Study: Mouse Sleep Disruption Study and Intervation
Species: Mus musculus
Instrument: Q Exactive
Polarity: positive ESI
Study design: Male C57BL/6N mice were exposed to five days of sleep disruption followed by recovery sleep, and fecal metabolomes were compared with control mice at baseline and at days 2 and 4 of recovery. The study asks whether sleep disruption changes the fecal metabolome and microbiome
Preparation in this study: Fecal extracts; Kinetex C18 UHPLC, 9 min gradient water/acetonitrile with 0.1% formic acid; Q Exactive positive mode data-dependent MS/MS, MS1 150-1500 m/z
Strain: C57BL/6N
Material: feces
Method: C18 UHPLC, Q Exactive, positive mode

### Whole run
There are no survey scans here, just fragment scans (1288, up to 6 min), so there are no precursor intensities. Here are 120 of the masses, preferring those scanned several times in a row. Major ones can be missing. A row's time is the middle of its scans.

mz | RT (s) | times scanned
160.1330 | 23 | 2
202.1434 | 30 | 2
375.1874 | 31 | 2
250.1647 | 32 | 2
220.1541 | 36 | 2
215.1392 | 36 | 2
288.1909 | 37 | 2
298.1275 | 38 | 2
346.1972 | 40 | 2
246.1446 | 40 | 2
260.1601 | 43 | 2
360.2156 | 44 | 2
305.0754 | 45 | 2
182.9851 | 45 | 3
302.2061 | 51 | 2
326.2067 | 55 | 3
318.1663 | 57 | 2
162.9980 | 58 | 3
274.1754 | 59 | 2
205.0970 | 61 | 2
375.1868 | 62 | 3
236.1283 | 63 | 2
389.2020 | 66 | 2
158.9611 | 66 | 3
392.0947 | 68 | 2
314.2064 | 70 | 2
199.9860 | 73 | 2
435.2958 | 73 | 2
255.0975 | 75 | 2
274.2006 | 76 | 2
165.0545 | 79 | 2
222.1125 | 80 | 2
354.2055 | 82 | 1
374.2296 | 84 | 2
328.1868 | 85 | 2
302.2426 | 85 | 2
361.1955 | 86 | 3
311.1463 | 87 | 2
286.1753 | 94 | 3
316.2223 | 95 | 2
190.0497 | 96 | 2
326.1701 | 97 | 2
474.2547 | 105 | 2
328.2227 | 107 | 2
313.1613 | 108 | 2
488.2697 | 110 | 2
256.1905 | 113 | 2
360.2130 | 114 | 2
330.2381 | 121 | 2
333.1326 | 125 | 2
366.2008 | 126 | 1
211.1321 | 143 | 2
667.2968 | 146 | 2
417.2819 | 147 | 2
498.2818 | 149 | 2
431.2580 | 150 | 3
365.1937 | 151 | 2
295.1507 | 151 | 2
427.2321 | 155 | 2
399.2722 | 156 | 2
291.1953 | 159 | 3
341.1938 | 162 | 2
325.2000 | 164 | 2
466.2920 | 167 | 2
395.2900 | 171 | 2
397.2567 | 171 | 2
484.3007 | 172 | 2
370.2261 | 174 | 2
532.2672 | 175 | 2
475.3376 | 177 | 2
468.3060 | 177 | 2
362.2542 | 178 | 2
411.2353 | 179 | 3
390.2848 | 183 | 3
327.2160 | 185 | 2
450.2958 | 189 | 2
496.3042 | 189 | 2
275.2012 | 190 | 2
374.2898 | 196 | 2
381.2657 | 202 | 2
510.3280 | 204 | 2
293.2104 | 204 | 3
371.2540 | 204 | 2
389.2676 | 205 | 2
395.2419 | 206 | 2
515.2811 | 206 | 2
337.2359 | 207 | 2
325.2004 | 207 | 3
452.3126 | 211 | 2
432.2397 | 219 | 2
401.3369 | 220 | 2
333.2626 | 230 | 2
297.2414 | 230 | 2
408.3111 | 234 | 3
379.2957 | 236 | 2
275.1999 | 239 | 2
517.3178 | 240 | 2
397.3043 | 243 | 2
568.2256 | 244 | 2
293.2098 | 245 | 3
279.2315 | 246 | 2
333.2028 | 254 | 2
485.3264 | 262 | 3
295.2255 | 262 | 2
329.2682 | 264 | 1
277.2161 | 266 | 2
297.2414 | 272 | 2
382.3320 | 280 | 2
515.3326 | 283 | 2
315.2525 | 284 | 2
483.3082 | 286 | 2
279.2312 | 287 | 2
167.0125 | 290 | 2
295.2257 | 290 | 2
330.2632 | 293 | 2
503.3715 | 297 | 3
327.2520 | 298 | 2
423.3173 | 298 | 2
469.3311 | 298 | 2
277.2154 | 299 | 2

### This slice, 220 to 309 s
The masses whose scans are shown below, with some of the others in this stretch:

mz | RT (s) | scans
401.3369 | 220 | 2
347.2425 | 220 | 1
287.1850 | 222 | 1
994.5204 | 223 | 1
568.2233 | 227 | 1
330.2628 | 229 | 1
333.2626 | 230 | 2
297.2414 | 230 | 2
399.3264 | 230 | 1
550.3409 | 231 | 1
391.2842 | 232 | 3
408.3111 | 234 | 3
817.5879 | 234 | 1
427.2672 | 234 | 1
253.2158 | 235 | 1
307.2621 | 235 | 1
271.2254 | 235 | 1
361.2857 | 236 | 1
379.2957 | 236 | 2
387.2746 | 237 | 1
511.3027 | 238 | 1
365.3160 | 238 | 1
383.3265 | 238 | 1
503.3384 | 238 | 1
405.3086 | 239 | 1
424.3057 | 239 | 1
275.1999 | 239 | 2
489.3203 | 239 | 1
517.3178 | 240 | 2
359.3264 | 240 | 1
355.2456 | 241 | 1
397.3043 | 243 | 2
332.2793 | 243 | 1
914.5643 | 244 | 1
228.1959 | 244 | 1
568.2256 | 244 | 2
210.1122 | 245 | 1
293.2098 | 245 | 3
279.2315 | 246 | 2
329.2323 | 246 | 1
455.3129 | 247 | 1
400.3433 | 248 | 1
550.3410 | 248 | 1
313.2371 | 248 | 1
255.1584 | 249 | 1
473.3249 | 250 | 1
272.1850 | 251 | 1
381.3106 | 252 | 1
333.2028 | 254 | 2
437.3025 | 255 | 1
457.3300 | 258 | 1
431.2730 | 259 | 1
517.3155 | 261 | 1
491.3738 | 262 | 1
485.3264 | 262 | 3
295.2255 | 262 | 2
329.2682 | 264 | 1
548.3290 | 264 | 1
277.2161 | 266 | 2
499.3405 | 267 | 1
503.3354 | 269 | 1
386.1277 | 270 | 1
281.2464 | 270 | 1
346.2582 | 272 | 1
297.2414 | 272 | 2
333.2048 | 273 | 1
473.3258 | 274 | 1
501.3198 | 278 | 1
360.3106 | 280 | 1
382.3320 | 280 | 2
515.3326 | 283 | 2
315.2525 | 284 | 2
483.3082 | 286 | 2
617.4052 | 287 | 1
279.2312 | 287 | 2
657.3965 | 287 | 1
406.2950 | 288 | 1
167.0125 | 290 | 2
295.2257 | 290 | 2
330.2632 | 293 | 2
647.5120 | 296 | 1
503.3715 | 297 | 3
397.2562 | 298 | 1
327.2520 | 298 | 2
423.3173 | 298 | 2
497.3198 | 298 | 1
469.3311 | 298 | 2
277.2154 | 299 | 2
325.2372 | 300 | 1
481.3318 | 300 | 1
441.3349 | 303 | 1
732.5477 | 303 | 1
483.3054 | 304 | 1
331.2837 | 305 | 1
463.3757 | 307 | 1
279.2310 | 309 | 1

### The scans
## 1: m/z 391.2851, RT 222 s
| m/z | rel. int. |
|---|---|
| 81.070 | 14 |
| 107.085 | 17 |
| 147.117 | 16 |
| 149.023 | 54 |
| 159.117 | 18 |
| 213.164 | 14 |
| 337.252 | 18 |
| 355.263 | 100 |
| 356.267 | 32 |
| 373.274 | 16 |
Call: [M+H]+ of C24H38O4; probably 12-Ketolithocholic acid, CC(CCC(=O)O)C1CCC2C3CCC4CC(O)CCC4(C)C3CC(=O)C12C or a near isomer. Estimated probability 0.74.
Ranked candidates for C24H38O4 [M+H]+: 12-Ketolithocholic acid, CC(CCC(=O)O)C1CCC2C3CCC4CC(O)CCC4(C)C3CC(=O)C12C, p=0.28 | 3beta-Hydroxy-11-oxo-5beta-cholan-24-oic Acid, CC(CCC(=O)O)C1CCC2C3CCC4CC(O)CCC4(C)C3C(=O)CC12C, p=0.12 | 3alpha,7beta-Dihydroxy-5beta-chol-22-en-24-oic Acid, CC(C=CC(=O)O)C1CCC2C3C(O)CC4CC(O)CCC4(C)C3CCC12C, p=0.06 | 7beta-Hydroxy-12-oxo-5beta-cholan-24-oic Acid, CC(CCC(=O)O)C1CCC2C3C(O)CC4CCCCC4(C)C3CC(=O)C12C, p=0.05 | something else, p=0.49
Peaks: 373.274 C24H37O3+ | 355.263 C24H35O2+ | 337.252 C24H33O+ | 213.164 C16H21+ | 159.117 C12H15+ | 149.023 C8H5O3+ | 147.117 C11H15+ | 107.085 C8H11+ | 81.070 C6H9+

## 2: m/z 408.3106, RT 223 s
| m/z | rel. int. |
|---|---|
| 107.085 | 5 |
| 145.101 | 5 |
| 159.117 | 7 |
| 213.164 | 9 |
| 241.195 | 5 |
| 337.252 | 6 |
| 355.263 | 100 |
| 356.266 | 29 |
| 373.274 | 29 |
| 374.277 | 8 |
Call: [M+NH4]+ of C24H38O4; a weak lead is 7alpha-hydroxy-3-oxo-5beta-cholan-24-oate, CC(CCC(=O)O)C1CCC2C3C(O)CC4CC(=O)CCC4(C)C3CCC12C or something close to it. Estimated probability 0.69. Likely class: Steroids and steroid derivatives.
Peaks: 373.274 C24H37O3+ | 355.263 C24H35O2+ | 337.252 C24H33O+ | 213.164 C16H21+ | 159.117 C12H15+ | 145.101 C11H13+ | 107.085 C8H11+

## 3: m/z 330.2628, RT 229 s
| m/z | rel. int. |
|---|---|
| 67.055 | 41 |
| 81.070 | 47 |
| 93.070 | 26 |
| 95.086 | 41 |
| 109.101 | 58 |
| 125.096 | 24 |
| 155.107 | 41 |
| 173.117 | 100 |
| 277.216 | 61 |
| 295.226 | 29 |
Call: A weak lead: FA 18:2;O2, C18H32O4, [M+NH4]+. Estimated probability 0.51.
Peaks: 295.226 C18H31O3+ | 277.216 C18H29O2+ | 173.117 C9H17O3+ | 155.107 C9H15O2+ | 125.096 C8H13O+ | 109.101 C8H13+ | 95.086 C7H11+ | 93.070 C7H9+ | 81.070 C6H9+ | 67.055 C5H7+

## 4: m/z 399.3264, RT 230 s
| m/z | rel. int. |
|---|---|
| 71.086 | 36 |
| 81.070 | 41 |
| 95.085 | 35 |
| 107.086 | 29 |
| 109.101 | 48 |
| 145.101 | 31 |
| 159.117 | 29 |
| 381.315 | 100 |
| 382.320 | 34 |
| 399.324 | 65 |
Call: Level 4: C27H43O2+.
Peaks: 399.324 C27H43O2+ (precursor) | 381.315 C27H41O+ | 159.117 C12H15+ | 145.101 C11H13+ | 109.101 C8H13+ | 107.086 C8H11+ | 95.085 C7H11+ | 81.070 C6H9+ | 71.086 C5H11+

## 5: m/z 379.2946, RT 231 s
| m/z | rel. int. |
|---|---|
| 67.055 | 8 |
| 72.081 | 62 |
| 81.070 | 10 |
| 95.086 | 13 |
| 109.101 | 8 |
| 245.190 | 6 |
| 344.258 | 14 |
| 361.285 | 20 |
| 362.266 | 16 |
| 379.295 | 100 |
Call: Ion C22H39N2O3+, likely [M+H]+ of C22H38N2O3; structure open. Estimated probability 0.84.
Peaks: 379.295 C22H39N2O3+ (precursor) | 362.266 C22H36NO3+ | 361.285 C22H37N2O2+ | 344.258 C22H34NO2+ | 245.190 C17H25O+ | 109.101 C8H13+ | 95.086 C7H11+ | 81.070 C6H9+ | 72.081 C4H10N+ | 67.055 C5H7+

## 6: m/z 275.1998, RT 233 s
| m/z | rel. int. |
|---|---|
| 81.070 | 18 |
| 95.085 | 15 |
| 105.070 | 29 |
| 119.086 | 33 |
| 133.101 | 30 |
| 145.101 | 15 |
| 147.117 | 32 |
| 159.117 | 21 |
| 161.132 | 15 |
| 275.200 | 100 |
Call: The ion is C18H27O2+. Estimated probability 1.00. Likely class: Fatty Acyls.
Peaks: 275.200 C18H27O2+ (precursor) | 161.132 C12H17+ | 159.117 C12H15+ | 147.117 C11H15+ | 145.101 C11H13+ | 133.101 C10H13+ | 119.086 C9H11+ | 105.070 C8H9+ | 95.085 C7H11+ | 81.070 C6H9+

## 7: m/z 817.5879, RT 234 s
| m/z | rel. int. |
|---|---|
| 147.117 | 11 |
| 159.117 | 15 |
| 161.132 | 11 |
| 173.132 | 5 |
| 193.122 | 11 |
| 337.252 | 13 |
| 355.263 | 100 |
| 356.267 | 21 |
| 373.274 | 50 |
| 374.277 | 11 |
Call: The ion is C48H81O10+. Estimated probability 1.00. Likely class: Steroids and steroid derivatives.
Peaks: 373.274 C24H37O3+ | 355.263 C24H35O2+ | 337.252 C24H33O+ | 193.122 C12H17O2+ | 173.132 C13H17+ | 161.132 C12H17+ | 159.117 C12H15+ | 147.117 C11H15+

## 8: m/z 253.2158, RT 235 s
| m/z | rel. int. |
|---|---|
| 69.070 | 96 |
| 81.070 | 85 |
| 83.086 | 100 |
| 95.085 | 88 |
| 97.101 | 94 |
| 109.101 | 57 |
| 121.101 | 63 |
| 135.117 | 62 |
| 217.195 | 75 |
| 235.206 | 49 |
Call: The ion is C16H29O2+. Estimated probability 1.00. Likely class: Fatty Acyls.
Peaks: 235.206 C16H27O+ | 217.195 C16H25+ | 135.117 C10H15+ | 109.101 C8H13+ | 97.101 C7H13+ | 95.085 C7H11+ | 83.086 C6H11+ | 81.070 C6H9+ | 69.070 C5H9+

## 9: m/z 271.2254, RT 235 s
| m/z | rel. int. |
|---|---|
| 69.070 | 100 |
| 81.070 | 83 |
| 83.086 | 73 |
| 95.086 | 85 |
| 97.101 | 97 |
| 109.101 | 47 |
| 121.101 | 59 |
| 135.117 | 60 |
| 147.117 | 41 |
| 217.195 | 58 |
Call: Level 3: related to the [M+H]+ ion of 16-hydroxypalmitic acid, O=C(O)CCCCCCCCCCCCCCCO, with -H2 (-2.0157 Da). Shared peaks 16, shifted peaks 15. Formula C16H30O3, [M+H]+. Suggests two fewer hydrogens (one more ring or double bond). The formula is firmer than the structure.
Peaks: 217.195 C16H25+ | 147.117 C11H15+ | 135.117 C10H15+ | 109.101 C8H13+ | 97.101 C7H13+ | 95.086 C7H11+ | 83.086 C6H11+ | 81.070 C6H9+ | 69.070 C5H9+

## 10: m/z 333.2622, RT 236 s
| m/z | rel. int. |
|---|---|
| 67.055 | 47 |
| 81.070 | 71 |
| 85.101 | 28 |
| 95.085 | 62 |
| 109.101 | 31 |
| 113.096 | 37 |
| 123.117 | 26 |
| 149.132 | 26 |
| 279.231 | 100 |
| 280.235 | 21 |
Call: Ion C18H37O5+, likely [M+H]+ of C18H36O5; structure open. Estimated probability 0.98.
Ranked candidates for C18H36O5 [M+H]+: CCCCCC(O)C(O)CC(O)CCCCCCCCC(=O)O (in silico), p=0.05 | 9,10,13-trihydroxystearic acid, CCCCCC(O)CCC(O)C(O)CCCCCCCC(=O)O, p=0.04 | 9,12,13-trihydroxyoctadecanoic acid, CCCCCC(O)C(O)CCC(O)CCCCCCCC(=O)O (in silico), p=0.03 | something else, p=0.88
Peaks: 279.231 C18H31O2+ | 149.132 C11H17+ | 123.117 C9H15+ | 113.096 C7H13O+ | 109.101 C8H13+ | 95.085 C7H11+ | 85.101 C6H13+ | 81.070 C6H9+ | 67.055 C5H7+

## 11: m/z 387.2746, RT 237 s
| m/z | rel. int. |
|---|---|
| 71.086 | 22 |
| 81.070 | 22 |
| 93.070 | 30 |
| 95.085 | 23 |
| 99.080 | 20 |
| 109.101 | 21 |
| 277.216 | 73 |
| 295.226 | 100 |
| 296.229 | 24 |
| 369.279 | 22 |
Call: Ion C21H39O6+, likely [M+H]+ of C21H38O6; structure open. Estimated probability 0.93.
Peaks: 295.226 C18H31O3+ | 277.216 C18H29O2+ | 109.101 C8H13+ | 99.080 C6H11O+ | 95.085 C7H11+ | 93.070 C7H9+ | 81.070 C6H9+ | 71.086 C5H11+

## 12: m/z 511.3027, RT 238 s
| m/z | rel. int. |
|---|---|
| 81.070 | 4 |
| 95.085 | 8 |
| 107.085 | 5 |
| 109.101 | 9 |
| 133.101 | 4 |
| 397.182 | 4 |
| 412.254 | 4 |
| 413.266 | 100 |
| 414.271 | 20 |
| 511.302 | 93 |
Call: Ion C29H44NaO6+, likely [M+Na]+ of C29H44O6; structure open. Estimated probability 0.93.
Peaks: 511.302 C29H44NaO6+ (precursor) | 133.101 C10H13+ | 109.101 C8H13+ | 107.085 C8H11+ | 95.085 C7H11+ | 81.070 C6H9+

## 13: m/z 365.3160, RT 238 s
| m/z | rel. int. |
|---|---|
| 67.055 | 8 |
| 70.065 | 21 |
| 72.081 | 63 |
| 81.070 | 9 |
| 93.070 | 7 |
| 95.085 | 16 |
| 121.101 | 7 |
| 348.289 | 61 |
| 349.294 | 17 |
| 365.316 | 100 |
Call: The ion is C22H41N2O2+. Estimated probability 0.99.
Peaks: 365.316 C22H41N2O2+ (precursor) | 348.289 C22H38NO2+ | 95.085 C7H11+ | 93.070 C7H9+ | 81.070 C6H9+ | 72.081 C4H10N+ | 70.065 C4H8N+ | 67.055 C5H7+

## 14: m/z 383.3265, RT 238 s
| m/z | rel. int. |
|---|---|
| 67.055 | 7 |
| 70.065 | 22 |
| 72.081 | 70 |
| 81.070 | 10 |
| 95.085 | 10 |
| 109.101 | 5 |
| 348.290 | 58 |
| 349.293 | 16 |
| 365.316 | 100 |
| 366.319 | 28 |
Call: Ion C22H43N2O3+, likely [M+H]+ of C22H42N2O3; structure open. Estimated probability 0.97.
Peaks: 365.316 C22H41N2O2+ | 348.290 C22H38NO2+ | 109.101 C8H13+ | 95.085 C7H11+ | 81.070 C6H9+ | 72.081 C4H10N+ | 70.065 C4H8N+ | 67.055 C5H7+

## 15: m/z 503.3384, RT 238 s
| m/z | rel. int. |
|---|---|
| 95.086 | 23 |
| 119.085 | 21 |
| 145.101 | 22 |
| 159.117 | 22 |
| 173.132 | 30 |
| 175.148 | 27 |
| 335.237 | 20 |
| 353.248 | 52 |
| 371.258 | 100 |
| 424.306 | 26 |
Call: The ion is C30H47O6+. Estimated probability 0.99.
Peaks: 371.258 C24H35O3+ | 353.248 C24H33O2+ | 175.148 C13H19+ | 173.132 C13H17+ | 159.117 C12H15+ | 145.101 C11H13+ | 119.085 C9H11+ | 95.086 C7H11+

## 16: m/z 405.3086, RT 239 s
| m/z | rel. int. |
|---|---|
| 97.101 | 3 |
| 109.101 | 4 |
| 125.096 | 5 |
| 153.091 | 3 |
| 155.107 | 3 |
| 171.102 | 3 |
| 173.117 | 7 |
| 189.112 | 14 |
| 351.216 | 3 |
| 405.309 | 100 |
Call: Comes out with scan 14, and the two masses fit one molecule, C22H42N2O3, as [M+H]+ there and [M+Na]+ here. The ion is then C22H42N2NaO3+.
Peaks: 405.309 C22H42N2NaO3+ (precursor) | 173.117 C9H17O3+ | 171.102 C9H15O3+ | 155.107 C9H15O2+ | 153.091 C9H13O2+ | 125.096 C8H13O+ | 109.101 C8H13+ | 97.101 C7H13+

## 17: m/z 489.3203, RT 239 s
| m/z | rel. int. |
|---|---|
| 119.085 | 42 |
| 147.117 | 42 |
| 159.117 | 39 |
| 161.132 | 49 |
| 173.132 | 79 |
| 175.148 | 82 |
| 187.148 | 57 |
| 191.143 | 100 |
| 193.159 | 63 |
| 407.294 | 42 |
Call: Elutes with scan 12, and together they fit one molecule, C29H44O6, as [M+Na]+ there and [M+H]+ here. So this ion is probably C29H45O6+.
Ranked candidates for C29H44O6 [M+H]+: CC1(C)CCC2(C(=O)O)CCC3=C(CCC4C3(C)CCC3C4(C)CC(O)C(O)C3(C)C(=O)O)C2C1, p=0.16 | something else, p=0.84
Peaks: 407.294 C28H39O2+ | 193.159 C13H21O+ | 191.143 C13H19O+ | 187.148 C14H19+ | 175.148 C13H19+ | 173.132 C13H17+ | 161.132 C12H17+ | 159.117 C12H15+ | 147.117 C11H15+ | 119.085 C9H11+

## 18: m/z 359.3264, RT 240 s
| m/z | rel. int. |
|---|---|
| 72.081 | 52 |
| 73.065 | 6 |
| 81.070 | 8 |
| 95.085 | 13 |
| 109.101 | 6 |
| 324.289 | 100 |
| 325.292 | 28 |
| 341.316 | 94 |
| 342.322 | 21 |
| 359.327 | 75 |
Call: Ion C20H43N2O3+, likely [M+H]+ of C20H42N2O3; structure open. Estimated probability 1.00.
Ranked candidates for C20H42N2O3 [M+H]+: NCCCCNC(=O)CCCCCCCCC(O)CCCCCCO (in silico), p=0.09 | NCCCCNC(=O)CCCCCCCC(O)CCCCCCCO (in silico), p=0.07 | something else, p=0.84
Peaks: 359.327 C20H43N2O3+ (precursor) | 341.316 C20H41N2O2+ | 324.289 C20H38NO2+ | 109.101 C8H13+ | 95.085 C7H11+ | 81.070 C6H9+ | 73.065 C4H9O+ | 72.081 C4H10N+

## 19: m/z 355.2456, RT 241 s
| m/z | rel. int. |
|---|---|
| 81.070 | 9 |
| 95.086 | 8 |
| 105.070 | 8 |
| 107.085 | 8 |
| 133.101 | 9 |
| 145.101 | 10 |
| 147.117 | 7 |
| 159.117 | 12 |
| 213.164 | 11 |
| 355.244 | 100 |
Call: C20H34O5, [M+H]+: CC1CCC2(CO)C(C(=O)O)=CCCC2C1(C)CCC(CO)CCO or an isomer (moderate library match). Belongs to Lipids and lipid-like molecules / Prenol lipids.
Peaks: 355.244 C20H35O5+ (precursor) | 159.117 C12H15+ | 147.117 C11H15+ | 145.101 C11H13+ | 133.101 C10H13+ | 107.085 C8H11+ | 105.070 C8H9+ | 95.086 C7H11+ | 81.070 C6H9+

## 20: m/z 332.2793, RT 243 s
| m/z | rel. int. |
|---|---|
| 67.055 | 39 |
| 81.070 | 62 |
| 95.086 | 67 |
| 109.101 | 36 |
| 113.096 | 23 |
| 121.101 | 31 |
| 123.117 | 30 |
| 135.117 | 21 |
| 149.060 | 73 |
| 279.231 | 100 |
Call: Ion C18H38NO4+, likely [M+NH4]+ of C18H34O4; structure open. Estimated probability 0.96.
Peaks: 279.231 C18H31O2+ | 135.117 C10H15+ | 123.117 C9H15+ | 113.096 C7H13O+ | 109.101 C8H13+ | 95.086 C7H11+ | 81.070 C6H9+ | 67.055 C5H7+

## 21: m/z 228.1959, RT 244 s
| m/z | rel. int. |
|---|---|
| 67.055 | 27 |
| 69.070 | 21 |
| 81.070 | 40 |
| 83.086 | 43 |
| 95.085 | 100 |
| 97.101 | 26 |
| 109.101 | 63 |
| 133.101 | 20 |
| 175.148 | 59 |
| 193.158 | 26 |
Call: The ion is C13H26NO2+. Estimated probability 1.00. Likely class: Fatty Acyls.
Peaks: 193.158 C13H21O+ | 175.148 C13H19+ | 133.101 C10H13+ | 109.101 C8H13+ | 97.101 C7H13+ | 95.085 C7H11+ | 83.086 C6H11+ | 81.070 C6H9+ | 69.070 C5H9+ | 67.055 C5H7+

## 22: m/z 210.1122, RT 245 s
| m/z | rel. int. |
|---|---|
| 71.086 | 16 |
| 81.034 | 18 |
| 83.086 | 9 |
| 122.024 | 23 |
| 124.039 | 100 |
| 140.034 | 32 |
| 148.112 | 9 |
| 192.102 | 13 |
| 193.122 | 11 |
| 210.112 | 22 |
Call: Ion C11H16NO3+, likely [M+H]+ of C11H15NO3; structure open. Estimated probability 0.91.
Peaks: 210.112 C11H16NO3+ (precursor) | 192.102 C11H14NO2+ | 148.112 C10H14N+ | 140.034 C6H6NO3+ | 124.039 C6H6NO2+ | 122.024 C6H4NO2+ | 83.086 C6H11+ | 81.034 C5H5O+ | 71.086 C5H11+

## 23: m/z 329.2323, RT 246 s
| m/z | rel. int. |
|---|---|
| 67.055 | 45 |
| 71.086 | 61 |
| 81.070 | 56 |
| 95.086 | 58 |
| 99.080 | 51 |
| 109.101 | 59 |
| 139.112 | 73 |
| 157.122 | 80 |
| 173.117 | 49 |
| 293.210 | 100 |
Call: Ion C18H33O5+, likely [M+H]+ of C18H32O5; structure open. Estimated probability 0.83.
Peaks: 293.210 C18H29O3+ | 173.117 C9H17O3+ | 157.122 C9H17O2+ | 139.112 C9H15O+ | 109.101 C8H13+ | 99.080 C6H11O+ | 95.086 C7H11+ | 81.070 C6H9+ | 71.086 C5H11+ | 67.055 C5H7+

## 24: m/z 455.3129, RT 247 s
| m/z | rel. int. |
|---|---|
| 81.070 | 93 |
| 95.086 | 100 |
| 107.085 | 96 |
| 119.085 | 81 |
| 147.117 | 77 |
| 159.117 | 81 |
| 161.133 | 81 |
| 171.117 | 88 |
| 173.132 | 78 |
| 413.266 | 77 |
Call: Level 3: related to the [M+H-H2O]+ ion of Asiatic Acid, CC1CCC2(C(=O)O)CCC3(C)C(=CCC4C5(C)CC(O)C(O)C(C)(CO)C5CCC43C)C2C1C, with -CH4 (-16.0313 Da). (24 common, 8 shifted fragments) Ion formula C29H43O4+. The formula is firmer than the structure.
Peaks: 173.132 C13H17+ | 171.117 C13H15+ | 161.133 C12H17+ | 159.117 C12H15+ | 147.117 C11H15+ | 119.085 C9H11+ | 107.085 C8H11+ | 95.086 C7H11+ | 81.070 C6H9+

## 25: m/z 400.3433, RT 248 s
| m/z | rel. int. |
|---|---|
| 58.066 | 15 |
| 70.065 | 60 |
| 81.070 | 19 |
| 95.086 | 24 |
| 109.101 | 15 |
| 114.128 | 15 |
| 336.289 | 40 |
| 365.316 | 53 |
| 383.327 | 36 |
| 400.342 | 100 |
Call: Ion formula probably C23H46NO4+. Estimated probability 0.55.
Peaks: 400.342 C23H46NO4+ (precursor) | 336.289 C21H38NO2+ | 114.128 C7H16N+ | 109.101 C8H13+ | 95.086 C7H11+ | 81.070 C6H9+ | 70.065 C4H8N+ | 58.066 C3H8N+

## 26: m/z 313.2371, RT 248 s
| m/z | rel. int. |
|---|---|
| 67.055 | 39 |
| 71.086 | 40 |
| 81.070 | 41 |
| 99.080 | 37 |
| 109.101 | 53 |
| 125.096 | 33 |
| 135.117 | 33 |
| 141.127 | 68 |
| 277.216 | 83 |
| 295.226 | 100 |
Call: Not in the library, but it fragments like FA 18:2;O offset by +15.9949 = +O. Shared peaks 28, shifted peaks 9. Formula C18H32O4, [M+H]+. The link is tentative.
Peaks: 295.226 C18H31O3+ | 277.216 C18H29O2+ | 135.117 C10H15+ | 125.096 C8H13O+ | 109.101 C8H13+ | 99.080 C6H11O+ | 81.070 C6H9+ | 71.086 C5H11+ | 67.055 C5H7+

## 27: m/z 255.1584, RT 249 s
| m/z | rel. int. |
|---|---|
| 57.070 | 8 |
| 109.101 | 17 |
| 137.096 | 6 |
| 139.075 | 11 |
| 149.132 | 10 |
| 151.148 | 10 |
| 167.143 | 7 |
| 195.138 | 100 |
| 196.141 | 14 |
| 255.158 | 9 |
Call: The ion is C14H23O4+. Estimated probability 0.99.
Peaks: 255.158 C14H23O4+ (precursor) | 195.138 C12H19O2+ | 167.143 C11H19O+ | 151.148 C11H19+ | 149.132 C11H17+ | 139.075 C8H11O2+ | 137.096 C9H13O+ | 109.101 C8H13+ | 57.070 C4H9+

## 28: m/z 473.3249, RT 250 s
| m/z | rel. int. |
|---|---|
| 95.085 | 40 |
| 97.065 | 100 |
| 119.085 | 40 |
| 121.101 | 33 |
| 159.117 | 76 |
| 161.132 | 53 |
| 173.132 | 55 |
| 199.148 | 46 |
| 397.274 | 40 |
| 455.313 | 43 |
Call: The ion is C29H45O5+. Estimated probability 1.00.
Peaks: 455.313 C29H43O4+ | 397.274 C26H37O3+ | 199.148 C15H19+ | 173.132 C13H17+ | 161.132 C12H17+ | 159.117 C12H15+ | 119.085 C9H11+ | 97.065 C6H9O+ | 95.085 C7H11+

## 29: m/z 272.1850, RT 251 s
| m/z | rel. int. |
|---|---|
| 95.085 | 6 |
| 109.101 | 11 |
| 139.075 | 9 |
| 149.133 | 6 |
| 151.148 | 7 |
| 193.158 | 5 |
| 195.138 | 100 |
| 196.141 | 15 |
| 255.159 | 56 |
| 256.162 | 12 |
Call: The ion is C14H26NO4+. Estimated probability 1.00.
Peaks: 255.159 C14H23O4+ | 195.138 C12H19O2+ | 193.158 C13H21O+ | 151.148 C11H19+ | 149.133 C11H17+ | 139.075 C8H11O2+ | 109.101 C8H13+ | 95.085 C7H11+

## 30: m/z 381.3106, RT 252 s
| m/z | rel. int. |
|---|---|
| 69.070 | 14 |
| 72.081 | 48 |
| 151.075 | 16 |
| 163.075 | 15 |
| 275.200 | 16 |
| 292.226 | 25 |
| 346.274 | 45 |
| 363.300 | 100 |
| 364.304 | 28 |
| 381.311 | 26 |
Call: The ion is C22H41N2O3+. Estimated probability 0.99.
Peaks: 381.311 C22H41N2O3+ (precursor) | 363.300 C22H39N2O2+ | 346.274 C22H36NO2+ | 292.226 C18H30NO2+ | 163.075 C10H11O2+ | 151.075 C9H11O2+ | 72.081 C4H10N+ | 69.070 C5H9+

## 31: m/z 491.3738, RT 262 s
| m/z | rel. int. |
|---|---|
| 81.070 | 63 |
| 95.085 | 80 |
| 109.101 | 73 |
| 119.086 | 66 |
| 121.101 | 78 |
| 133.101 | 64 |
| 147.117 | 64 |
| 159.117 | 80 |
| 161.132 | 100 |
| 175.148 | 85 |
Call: The ion is C30H51O5+. Estimated probability 1.00.
Peaks: 175.148 C13H19+ | 161.132 C12H17+ | 159.117 C12H15+ | 147.117 C11H15+ | 133.101 C10H13+ | 119.086 C9H11+ | 109.101 C8H13+ | 95.085 C7H11+ | 81.070 C6H9+

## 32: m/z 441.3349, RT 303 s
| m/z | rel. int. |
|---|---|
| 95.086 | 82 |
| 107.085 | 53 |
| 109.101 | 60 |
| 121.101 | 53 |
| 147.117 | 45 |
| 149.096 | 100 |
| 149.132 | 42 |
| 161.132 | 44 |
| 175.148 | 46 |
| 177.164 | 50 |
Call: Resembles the [M+H-2H2O]+ spectrum of Obeticholic acid (CCC1C(O)C2C3CCC(C(C)CCC(=O)O)C3(C)CCC2C2(C)CCC(O)CC12, m/z 385.3101); the precursor differs by +C3H4O. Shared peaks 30, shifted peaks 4. That gives C29H45O3+. Treat the relationship as a lead only.
Peaks: 177.164 C13H21+ | 175.148 C13H19+ | 161.132 C12H17+ | 149.132 C11H17+ | 149.096 C10H13O+ | 147.117 C11H15+ | 109.101 C8H13+ | 107.085 C8H11+ | 95.086 C7H11+

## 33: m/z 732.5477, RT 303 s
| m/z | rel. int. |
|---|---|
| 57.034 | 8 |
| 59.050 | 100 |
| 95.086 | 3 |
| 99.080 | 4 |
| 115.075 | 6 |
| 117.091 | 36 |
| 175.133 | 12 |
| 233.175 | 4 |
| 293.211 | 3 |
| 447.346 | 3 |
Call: [M+NH4]+ of C36H74O13: PPG (12), CC(O)COC(C)COC(C)COC(C)COC(C)COC(C)COC(C)COC(C)COC(C)COC(C)COC(C)COC(C)CO. Estimated probability 0.95. Likely class: Organooxygen compounds.
Ranked candidates for C36H74O13 [M+NH4]+: PPG (12), CC(O)COC(C)COC(C)COC(C)COC(C)COC(C)COC(C)COC(C)COC(C)COC(C)COC(C)COC(C)CO, p=0.95 | something else, p=0.05
Peaks: 175.133 C9H19O3+ | 117.091 C6H13O2+ | 115.075 C6H11O2+ | 59.050 C3H7O+ | 57.034 C3H5O+

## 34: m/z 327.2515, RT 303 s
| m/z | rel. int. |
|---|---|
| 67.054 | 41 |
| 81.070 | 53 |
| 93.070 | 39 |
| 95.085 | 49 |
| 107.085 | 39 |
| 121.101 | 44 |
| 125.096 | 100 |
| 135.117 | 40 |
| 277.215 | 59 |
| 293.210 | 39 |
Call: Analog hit: FA 18:1;O methyl ester | [M+H-H2O]+ | delta +31.9898 | +O2. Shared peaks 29, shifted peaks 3. That gives C19H35O4+. The formula is firmer than the structure.
Peaks: 277.215 C18H29O2+ | 135.117 C10H15+ | 125.096 C8H13O+ | 107.085 C8H11+ | 95.085 C7H11+ | 93.070 C7H9+ | 81.070 C6H9+ | 67.054 C5H7+

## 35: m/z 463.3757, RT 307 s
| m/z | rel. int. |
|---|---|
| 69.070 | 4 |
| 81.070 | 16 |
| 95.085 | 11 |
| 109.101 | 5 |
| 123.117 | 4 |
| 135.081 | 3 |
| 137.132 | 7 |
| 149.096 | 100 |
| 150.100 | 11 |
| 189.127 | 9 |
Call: Ion formula probably C29H51O4+. Estimated probability 0.78.
Peaks: 189.127 C13H17O+ | 149.096 C10H13O+ | 137.132 C10H17+ | 123.117 C9H15+ | 109.101 C8H13+ | 95.085 C7H11+ | 81.070 C6H9+ | 69.070 C5H9+

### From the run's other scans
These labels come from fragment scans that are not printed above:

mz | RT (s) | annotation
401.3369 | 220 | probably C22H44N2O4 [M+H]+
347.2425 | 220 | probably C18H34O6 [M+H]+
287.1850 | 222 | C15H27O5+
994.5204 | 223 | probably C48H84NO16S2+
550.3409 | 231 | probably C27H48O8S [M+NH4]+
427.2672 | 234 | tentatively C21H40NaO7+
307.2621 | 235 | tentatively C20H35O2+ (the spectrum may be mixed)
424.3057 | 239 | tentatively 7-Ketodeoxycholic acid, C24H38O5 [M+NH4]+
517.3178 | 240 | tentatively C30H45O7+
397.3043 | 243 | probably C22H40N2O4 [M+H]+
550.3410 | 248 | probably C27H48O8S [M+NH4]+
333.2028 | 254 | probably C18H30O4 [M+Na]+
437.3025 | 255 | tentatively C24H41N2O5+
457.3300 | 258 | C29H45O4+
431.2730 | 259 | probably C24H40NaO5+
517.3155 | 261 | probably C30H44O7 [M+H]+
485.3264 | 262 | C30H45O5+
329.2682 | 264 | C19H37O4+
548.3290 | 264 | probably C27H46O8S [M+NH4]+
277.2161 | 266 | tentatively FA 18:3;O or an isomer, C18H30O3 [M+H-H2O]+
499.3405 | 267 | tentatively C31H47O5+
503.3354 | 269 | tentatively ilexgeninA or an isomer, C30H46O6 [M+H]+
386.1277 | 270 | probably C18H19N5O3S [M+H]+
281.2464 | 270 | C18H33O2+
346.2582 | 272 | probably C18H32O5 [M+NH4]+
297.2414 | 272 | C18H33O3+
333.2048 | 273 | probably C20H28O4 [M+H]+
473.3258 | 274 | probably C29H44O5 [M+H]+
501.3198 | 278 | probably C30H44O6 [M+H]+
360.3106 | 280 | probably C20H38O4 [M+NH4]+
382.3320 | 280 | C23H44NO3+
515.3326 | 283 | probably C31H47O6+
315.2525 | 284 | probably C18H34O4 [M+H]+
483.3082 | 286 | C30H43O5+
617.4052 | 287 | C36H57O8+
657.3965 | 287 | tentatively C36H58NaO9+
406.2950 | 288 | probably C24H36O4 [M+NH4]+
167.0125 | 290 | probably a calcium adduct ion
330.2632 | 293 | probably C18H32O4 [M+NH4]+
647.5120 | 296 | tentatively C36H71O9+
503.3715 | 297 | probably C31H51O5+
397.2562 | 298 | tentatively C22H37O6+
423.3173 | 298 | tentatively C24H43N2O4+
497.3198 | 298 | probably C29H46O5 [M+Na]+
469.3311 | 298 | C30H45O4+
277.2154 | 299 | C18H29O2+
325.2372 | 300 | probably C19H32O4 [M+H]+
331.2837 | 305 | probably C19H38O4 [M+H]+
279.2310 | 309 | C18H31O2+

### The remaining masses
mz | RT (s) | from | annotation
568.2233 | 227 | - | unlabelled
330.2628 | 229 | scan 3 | tentatively FA 18:2;O2, C18H32O4 [M+NH4]+
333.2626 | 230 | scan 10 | probably C18H36O5 [M+H]+
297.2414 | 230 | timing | probably [M+H-2H2O]+ of the molecule that gives 333.2626 (C18H36O5)
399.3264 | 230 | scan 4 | C27H43O2+
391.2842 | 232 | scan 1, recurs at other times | likely 12-Ketolithocholic acid or an isomer, C24H38O4 [M+H]+ (perhaps background, or a peak's tail)
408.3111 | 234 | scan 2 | tentatively 7alpha-hydroxy-3-oxo-5beta-cholan-24-oate or an isomer, C24H38O4 [M+NH4]+
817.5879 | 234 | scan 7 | C48H81O10+
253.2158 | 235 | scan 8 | C16H29O2+
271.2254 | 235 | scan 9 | probably C16H30O3 [M+H]+
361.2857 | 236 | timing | probably [M+H-H2O]+ of the molecule that gives 379.2957 (C22H38N2O3)
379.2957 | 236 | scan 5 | probably C22H38N2O3 [M+H]+
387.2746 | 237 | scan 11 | probably C21H38O6 [M+H]+
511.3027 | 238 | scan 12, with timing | probably [M+Na]+ of the molecule that gives 489.3203 (C29H44O6)
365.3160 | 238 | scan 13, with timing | probably [M+H-H2O]+ of the molecule that gives 383.3265 (C22H42N2O3)
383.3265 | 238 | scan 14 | probably C22H42N2O3 [M+H]+
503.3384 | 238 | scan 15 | C30H47O6+
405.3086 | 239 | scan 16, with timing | probably [M+Na]+ of the molecule that gives 383.3265 (C22H42N2O3)
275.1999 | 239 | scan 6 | C18H27O2+
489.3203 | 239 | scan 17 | probably C29H44O6 [M+H]+
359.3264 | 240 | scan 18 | probably C20H42N2O3 [M+H]+
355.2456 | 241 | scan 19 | tentatively CC1CCC2(CO)C(C(=O)O)=CCCC2C1(C)CCC(CO)CCO or an isomer, C20H34O5 [M+H]+
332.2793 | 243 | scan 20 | probably C18H34O4 [M+NH4]+
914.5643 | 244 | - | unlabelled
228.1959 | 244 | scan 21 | C13H26NO2+
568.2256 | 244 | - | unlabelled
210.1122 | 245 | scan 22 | probably C11H15NO3 [M+H]+
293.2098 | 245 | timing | probably [M+H-2H2O]+ of the molecule that gives 329.2323 (C18H32O5)
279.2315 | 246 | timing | probably [M+H-2H2O]+ of the molecule that gives 332.2793 (C18H34O4)
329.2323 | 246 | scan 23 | probably C18H32O5 [M+H]+
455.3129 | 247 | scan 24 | C29H43O4+
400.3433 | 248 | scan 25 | tentatively C23H46NO4+
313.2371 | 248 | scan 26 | probably C18H32O4 [M+H]+
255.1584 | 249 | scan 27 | C14H23O4+
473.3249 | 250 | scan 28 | C29H45O5+
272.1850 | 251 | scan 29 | C14H26NO4+
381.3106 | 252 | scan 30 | C22H41N2O3+
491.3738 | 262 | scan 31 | C30H51O5+
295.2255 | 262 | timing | probably [M+H]+ of the molecule that gives 277.2161 (tentatively FA 18:3;O or an isomer)
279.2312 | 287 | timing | probably [M+H-2H2O]+ of the molecule that gives 315.2525 (C18H34O4)
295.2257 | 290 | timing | probably [M+H-H2O]+ of the molecule that gives 330.2632 (C18H32O4)
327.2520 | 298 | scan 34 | C19H35O4+
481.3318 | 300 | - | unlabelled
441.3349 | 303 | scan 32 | C29H45O3+
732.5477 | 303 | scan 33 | PPG (12), C36H74O13 [M+NH4]+, usually a lab contaminant
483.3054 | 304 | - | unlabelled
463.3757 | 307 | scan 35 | tentatively C29H51O4+

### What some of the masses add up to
- At 230 s, 2 masses probably come from one molecule, C18H36O5: 333.2626 [M+H]+ and 297.2414 [M+H-2H2O]+.
- At 236 s, 2 masses probably come from one molecule, C22H38N2O3: 379.2957 [M+H]+ and 361.2857 [M+H-H2O]+.
- At 238 s, 3 masses probably come from one molecule, C22H42N2O3: 383.3265 [M+H]+, 405.3086 [M+Na]+ and 365.3160 [M+H-H2O]+.
- At 239 s, 2 masses probably come from one molecule, C29H44O6: 489.3203 [M+H]+ and 511.3027 [M+Na]+.
- At 243 s, 2 masses probably come from one molecule, C18H34O4: 332.2793 [M+NH4]+ and 279.2315 [M+H-2H2O]+.
- At 246 s, 2 masses probably come from one molecule, C18H32O5: 329.2323 [M+H]+ and 293.2098 [M+H-2H2O]+.
- At 266 s, 2 masses probably come from one molecule, tentatively FA 18:3;O or an isomer (C18H30O3): 277.2161 [M+H-H2O]+ and 295.2255 [M+H]+.
- At 284 s, 2 masses probably come from one molecule, C18H34O4: 315.2525 [M+H]+ and 279.2312 [M+H-2H2O]+.
- At 293 s, 2 masses probably come from one molecule, C18H32O4: 330.2632 [M+NH4]+ and 295.2257 [M+H-H2O]+.